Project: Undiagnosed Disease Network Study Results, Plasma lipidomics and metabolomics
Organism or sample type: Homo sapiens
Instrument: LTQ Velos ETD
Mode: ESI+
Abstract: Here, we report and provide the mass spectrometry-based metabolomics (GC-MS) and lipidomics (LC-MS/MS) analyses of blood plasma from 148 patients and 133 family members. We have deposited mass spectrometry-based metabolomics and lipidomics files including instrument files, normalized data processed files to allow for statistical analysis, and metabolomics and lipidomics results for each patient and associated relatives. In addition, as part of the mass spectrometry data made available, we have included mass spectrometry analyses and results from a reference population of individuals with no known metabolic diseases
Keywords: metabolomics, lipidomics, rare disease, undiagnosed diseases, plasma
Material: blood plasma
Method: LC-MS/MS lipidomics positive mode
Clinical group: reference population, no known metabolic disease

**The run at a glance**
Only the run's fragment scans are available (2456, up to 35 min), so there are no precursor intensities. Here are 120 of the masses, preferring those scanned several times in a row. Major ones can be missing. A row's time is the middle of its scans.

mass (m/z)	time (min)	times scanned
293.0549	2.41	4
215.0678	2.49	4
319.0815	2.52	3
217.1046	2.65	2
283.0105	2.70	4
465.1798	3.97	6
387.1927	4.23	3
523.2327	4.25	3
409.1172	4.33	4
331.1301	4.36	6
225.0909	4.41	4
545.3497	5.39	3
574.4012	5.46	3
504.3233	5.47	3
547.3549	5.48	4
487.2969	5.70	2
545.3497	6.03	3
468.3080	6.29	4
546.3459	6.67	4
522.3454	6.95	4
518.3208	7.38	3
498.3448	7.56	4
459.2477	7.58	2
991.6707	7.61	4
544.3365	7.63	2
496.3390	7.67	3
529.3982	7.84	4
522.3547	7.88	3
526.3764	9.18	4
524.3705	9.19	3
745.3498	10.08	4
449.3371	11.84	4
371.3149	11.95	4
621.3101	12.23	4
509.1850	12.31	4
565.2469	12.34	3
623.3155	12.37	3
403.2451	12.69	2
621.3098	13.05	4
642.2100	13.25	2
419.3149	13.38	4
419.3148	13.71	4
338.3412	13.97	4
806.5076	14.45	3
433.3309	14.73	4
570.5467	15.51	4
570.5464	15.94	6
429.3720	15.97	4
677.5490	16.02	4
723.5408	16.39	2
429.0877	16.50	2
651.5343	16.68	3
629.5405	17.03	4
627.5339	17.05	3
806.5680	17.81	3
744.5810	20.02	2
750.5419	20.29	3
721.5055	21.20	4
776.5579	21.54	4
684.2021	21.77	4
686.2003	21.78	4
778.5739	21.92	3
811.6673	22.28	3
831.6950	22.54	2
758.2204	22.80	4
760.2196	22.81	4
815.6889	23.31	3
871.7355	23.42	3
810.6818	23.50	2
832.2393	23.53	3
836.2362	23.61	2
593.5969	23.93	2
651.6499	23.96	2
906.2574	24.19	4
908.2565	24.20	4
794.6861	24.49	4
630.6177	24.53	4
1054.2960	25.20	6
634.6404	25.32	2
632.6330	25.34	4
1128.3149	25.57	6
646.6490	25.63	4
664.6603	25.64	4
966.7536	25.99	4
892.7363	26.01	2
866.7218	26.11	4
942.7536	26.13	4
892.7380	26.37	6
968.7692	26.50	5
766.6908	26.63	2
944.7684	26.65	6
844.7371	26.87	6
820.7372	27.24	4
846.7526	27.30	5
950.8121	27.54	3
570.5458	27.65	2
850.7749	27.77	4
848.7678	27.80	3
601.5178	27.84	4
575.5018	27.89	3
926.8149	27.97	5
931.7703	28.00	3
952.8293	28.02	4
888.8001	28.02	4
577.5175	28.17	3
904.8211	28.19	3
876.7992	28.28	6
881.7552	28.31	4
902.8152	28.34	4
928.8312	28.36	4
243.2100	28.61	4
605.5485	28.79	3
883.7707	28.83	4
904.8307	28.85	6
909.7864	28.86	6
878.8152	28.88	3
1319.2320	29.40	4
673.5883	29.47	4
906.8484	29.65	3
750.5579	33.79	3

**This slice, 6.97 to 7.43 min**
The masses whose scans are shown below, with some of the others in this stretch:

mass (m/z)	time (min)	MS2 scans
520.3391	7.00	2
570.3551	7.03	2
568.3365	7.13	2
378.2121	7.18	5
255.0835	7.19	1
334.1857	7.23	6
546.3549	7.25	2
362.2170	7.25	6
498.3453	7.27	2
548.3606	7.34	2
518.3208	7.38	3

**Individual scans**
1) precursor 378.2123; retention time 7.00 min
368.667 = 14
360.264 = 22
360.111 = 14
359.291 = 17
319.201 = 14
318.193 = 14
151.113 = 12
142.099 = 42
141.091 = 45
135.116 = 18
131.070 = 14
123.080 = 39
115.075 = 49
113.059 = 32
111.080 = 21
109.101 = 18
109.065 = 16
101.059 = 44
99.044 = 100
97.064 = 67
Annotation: Best ion formula, uncertain: C17H32NO8+. A better scan would help confirm this.
Peaks: 97.064 C6H9O+; 99.044 C5H7O2+; 101.059 C5H9O2+; 109.065 C7H9O+; 109.101 C8H13+; 111.080 C7H11O+; 113.059 C6H9O2+; 115.075 C6H11O2+; 123.080 C8H11O+; 131.070 C6H11O3+; 135.116 C10H15+; 141.091 C8H13O2+

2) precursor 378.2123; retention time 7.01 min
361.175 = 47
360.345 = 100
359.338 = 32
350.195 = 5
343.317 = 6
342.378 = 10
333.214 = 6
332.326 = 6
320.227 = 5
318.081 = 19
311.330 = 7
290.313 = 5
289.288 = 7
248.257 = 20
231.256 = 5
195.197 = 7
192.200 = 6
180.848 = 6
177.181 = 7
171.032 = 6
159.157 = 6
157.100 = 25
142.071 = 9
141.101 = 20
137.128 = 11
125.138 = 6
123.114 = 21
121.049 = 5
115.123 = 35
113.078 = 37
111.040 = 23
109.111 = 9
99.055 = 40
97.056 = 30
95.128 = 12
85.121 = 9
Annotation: Best ion formula, uncertain: C17H32NO8+. A better scan would help confirm this.

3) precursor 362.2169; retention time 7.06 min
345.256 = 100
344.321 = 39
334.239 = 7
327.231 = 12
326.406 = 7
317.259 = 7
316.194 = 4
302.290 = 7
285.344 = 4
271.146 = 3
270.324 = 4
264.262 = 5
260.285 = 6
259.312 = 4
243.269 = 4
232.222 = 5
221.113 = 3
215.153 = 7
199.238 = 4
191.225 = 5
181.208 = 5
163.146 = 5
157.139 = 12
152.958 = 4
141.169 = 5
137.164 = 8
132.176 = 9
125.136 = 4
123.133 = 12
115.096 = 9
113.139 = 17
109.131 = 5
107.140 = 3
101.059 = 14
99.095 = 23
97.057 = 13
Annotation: Ion formula C17H32NO7+; adduct and structure open. A better scan would help confirm this.

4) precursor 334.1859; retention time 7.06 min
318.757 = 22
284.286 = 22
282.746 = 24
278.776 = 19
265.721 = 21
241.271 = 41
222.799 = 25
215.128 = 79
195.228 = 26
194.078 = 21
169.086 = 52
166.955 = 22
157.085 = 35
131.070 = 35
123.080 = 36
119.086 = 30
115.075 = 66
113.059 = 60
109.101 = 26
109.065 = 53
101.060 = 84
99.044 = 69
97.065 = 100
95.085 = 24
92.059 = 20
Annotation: C15H28NO7+; most likely C15H24O7 as [M+NH4]+. No structure assigned. A better scan would help confirm this.
Peaks: 95.085 C7H11+; 97.065 C6H9O+; 99.044 C5H7O2+; 101.060 C5H9O2+; 109.065 C7H9O+; 109.101 C8H13+; 113.059 C6H9O2+; 115.075 C6H11O2+; 119.086 C9H11+; 123.080 C8H11O+; 131.070 C6H11O3+; 157.085 C8H13O3+; 169.086 C9H13O3+; 215.128 C11H19O4+

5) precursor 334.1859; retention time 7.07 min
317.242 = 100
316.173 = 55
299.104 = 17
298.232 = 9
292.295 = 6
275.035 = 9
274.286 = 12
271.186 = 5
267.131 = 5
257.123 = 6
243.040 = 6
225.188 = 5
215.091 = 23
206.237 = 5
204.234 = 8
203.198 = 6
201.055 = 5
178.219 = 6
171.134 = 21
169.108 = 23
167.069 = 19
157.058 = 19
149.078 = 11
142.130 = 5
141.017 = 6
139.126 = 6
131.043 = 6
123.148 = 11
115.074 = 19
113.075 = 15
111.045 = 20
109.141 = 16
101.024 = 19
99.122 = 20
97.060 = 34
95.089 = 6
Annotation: Ion formula C15H28NO7+; adduct and structure open. A better scan would help confirm this.

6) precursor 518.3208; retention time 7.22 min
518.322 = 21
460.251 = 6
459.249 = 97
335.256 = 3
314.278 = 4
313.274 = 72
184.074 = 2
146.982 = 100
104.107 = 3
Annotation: Tentatively the lipid LPC 16:0 (C24H50NO7P, [M+Na]+).
Peaks: 146.982 C2H5NaO4P+; 313.274 C19H37O3+; 459.249 C21H41NaO7P+ (C3H9N lost); 518.322 C24H50NNaO7P+ (precursor)

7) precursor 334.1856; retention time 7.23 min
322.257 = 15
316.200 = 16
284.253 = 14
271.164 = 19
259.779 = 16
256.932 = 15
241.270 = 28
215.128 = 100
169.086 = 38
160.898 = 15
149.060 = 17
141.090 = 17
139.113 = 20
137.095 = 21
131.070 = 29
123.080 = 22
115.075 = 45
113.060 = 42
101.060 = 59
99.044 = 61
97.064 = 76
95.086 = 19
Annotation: C15H28NO7+; most likely C15H24O7 as [M+NH4]+. No structure assigned. A better scan would help confirm this.
Peaks: 95.086 C7H11+; 97.064 C6H9O+; 99.044 C5H7O2+; 101.060 C5H9O2+; 113.060 C6H9O2+; 115.075 C6H11O2+; 123.080 C8H11O+; 131.070 C6H11O3+; 137.095 C9H13O+; 139.113 C9H15O+; 141.090 C8H13O2+; 149.060 C9H9O2+; 169.086 C9H13O3+; 215.128 C11H19O4+

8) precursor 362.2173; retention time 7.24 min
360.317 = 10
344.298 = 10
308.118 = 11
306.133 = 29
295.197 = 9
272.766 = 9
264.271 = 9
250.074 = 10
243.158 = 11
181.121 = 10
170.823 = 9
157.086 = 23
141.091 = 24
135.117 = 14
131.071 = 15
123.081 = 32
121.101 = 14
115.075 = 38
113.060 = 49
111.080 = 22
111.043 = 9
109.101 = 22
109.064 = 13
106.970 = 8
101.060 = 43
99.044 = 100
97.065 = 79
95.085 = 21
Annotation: C17H32NO7+; most likely C17H28O7 as [M+NH4]+. No structure assigned.
Peaks: 95.085 C7H11+; 97.065 C6H9O+; 99.044 C5H7O2+; 101.060 C5H9O2+; 109.064 C7H9O+; 109.101 C8H13+; 111.080 C7H11O+; 113.060 C6H9O2+; 115.075 C6H11O2+; 121.101 C9H13+; 123.081 C8H11O+; 131.071 C6H11O3+; 135.117 C10H15+; 141.091 C8H13O2+; 157.086 C8H13O3+

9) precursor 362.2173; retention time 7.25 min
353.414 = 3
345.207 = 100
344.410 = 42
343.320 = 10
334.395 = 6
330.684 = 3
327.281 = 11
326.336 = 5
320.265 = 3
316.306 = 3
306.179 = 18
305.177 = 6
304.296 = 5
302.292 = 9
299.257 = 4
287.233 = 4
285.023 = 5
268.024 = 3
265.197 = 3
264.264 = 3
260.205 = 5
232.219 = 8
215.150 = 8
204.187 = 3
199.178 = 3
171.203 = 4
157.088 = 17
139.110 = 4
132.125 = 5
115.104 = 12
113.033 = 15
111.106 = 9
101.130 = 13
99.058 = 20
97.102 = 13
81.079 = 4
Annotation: Ion formula C17H32NO7+; adduct and structure open. A better scan would help confirm this.

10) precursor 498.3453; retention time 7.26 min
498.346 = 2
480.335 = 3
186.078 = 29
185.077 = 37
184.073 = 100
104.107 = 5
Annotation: Best ion formula, uncertain: C24H51NO7P+. Likely class: Glycerophospholipids. What was isolated is the M+2 isotope of that ion.

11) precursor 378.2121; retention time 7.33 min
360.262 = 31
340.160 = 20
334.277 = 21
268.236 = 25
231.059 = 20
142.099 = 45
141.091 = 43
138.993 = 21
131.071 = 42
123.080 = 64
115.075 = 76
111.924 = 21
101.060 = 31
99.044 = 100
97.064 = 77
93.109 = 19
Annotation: Candidate ion formulas, none certain: C17H32NO8+, score 0.62. If right, neutral C17H28O8, [M+NH4]+. Under C17H32NO8+: fragments: 141.091 C8H13O2+, 131.071 C6H11O3+, 123.080 C8H11O+, 115.075 C6H11O2+, 101.060 C5H9O2+, 99.044 C5H7O2+, 97.064 C6H9O+.

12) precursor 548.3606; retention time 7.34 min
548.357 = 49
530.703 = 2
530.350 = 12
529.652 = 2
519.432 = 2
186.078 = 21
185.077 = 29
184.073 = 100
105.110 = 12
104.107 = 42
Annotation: Tentatively the lipid LPC 20:3 (C28H52NO7P, [M+H]+). What was isolated is the M+2 isotope of that ion.

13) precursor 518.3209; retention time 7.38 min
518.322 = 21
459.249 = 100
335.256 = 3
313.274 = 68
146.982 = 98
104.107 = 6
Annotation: Tentatively the lipid LPC 16:0 (C24H50NO7P, [M+Na]+).
Peaks: 104.107 C5H14NO+; 146.982 C2H5NaO4P+; 313.274 C19H37O3+; 459.249 C21H41NaO7P+ (C3H9N lost); 518.322 C24H50NNaO7P+ (precursor)

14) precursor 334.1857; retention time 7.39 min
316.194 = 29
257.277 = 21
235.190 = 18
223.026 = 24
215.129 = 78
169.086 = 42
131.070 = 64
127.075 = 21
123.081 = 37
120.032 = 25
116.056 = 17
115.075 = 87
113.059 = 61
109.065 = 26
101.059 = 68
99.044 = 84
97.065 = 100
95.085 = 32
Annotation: C15H28NO7+; most likely C15H24O7 as [M+NH4]+. No structure assigned. A better scan would help confirm this.
Peaks: 95.085 C7H11+; 97.065 C6H9O+; 99.044 C5H7O2+; 101.059 C5H9O2+; 109.065 C7H9O+; 113.059 C6H9O2+; 115.075 C6H11O2+; 123.081 C8H11O+; 127.075 C7H11O2+; 131.070 C6H11O3+; 169.086 C9H13O3+; 235.190 C12H27O4+ (C3HNO3 lost)

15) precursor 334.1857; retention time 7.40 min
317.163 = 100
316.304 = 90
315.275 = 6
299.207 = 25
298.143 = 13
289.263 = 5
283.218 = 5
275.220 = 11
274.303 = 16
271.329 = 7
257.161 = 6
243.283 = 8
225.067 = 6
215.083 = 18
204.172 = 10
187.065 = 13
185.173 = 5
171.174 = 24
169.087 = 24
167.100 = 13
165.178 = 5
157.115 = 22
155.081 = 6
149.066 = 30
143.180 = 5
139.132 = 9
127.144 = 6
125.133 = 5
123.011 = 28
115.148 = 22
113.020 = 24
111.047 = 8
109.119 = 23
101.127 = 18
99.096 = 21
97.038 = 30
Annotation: Ion formula C15H28NO7+; adduct and structure open. A better scan would help confirm this.

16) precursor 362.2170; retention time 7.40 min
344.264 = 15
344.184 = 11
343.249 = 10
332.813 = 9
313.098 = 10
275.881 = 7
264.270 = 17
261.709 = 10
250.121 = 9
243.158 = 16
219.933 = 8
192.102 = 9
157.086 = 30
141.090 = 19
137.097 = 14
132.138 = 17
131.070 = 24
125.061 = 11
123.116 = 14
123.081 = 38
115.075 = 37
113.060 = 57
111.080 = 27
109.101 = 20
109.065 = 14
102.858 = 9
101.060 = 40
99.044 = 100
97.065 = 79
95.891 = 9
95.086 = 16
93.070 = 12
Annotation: C17H32NO7+; most likely C17H28O7 as [M+NH4]+. No structure assigned.
Peaks: 93.070 C7H9+; 95.086 C7H11+; 97.065 C6H9O+; 99.044 C5H7O2+; 101.060 C5H9O2+; 109.065 C7H9O+; 109.101 C8H13+; 111.080 C7H11O+; 113.060 C6H9O2+; 115.075 C6H11O2+; 123.081 C8H11O+; 123.116 C9H15+; 131.070 C6H11O3+; 137.097 C9H13O+; 141.090 C8H13O2+; 157.086 C8H13O3+; 192.102 C11H14NO2+; 344.184 C17H28O7+•

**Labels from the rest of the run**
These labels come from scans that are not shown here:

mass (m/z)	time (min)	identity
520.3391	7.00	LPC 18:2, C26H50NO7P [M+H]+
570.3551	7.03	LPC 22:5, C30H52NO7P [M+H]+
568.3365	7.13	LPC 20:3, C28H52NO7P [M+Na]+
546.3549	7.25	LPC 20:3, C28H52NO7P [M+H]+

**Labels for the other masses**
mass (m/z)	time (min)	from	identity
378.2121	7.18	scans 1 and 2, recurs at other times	tentatively C17H32NO8+ (perhaps background, or a peak's tail)
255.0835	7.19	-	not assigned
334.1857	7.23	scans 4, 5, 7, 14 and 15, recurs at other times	probably C15H24O7 [M+NH4]+ (perhaps background, or a peak's tail)
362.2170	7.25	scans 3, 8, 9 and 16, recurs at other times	probably C17H28O7 [M+NH4]+ (perhaps background, or a peak's tail)
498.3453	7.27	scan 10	perhaps an isotope peak of C24H51NO7P+
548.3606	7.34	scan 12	perhaps an isotope peak of C28H53NO7P+
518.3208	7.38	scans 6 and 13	tentatively LPC 16:0, C24H50NO7P [M+Na]+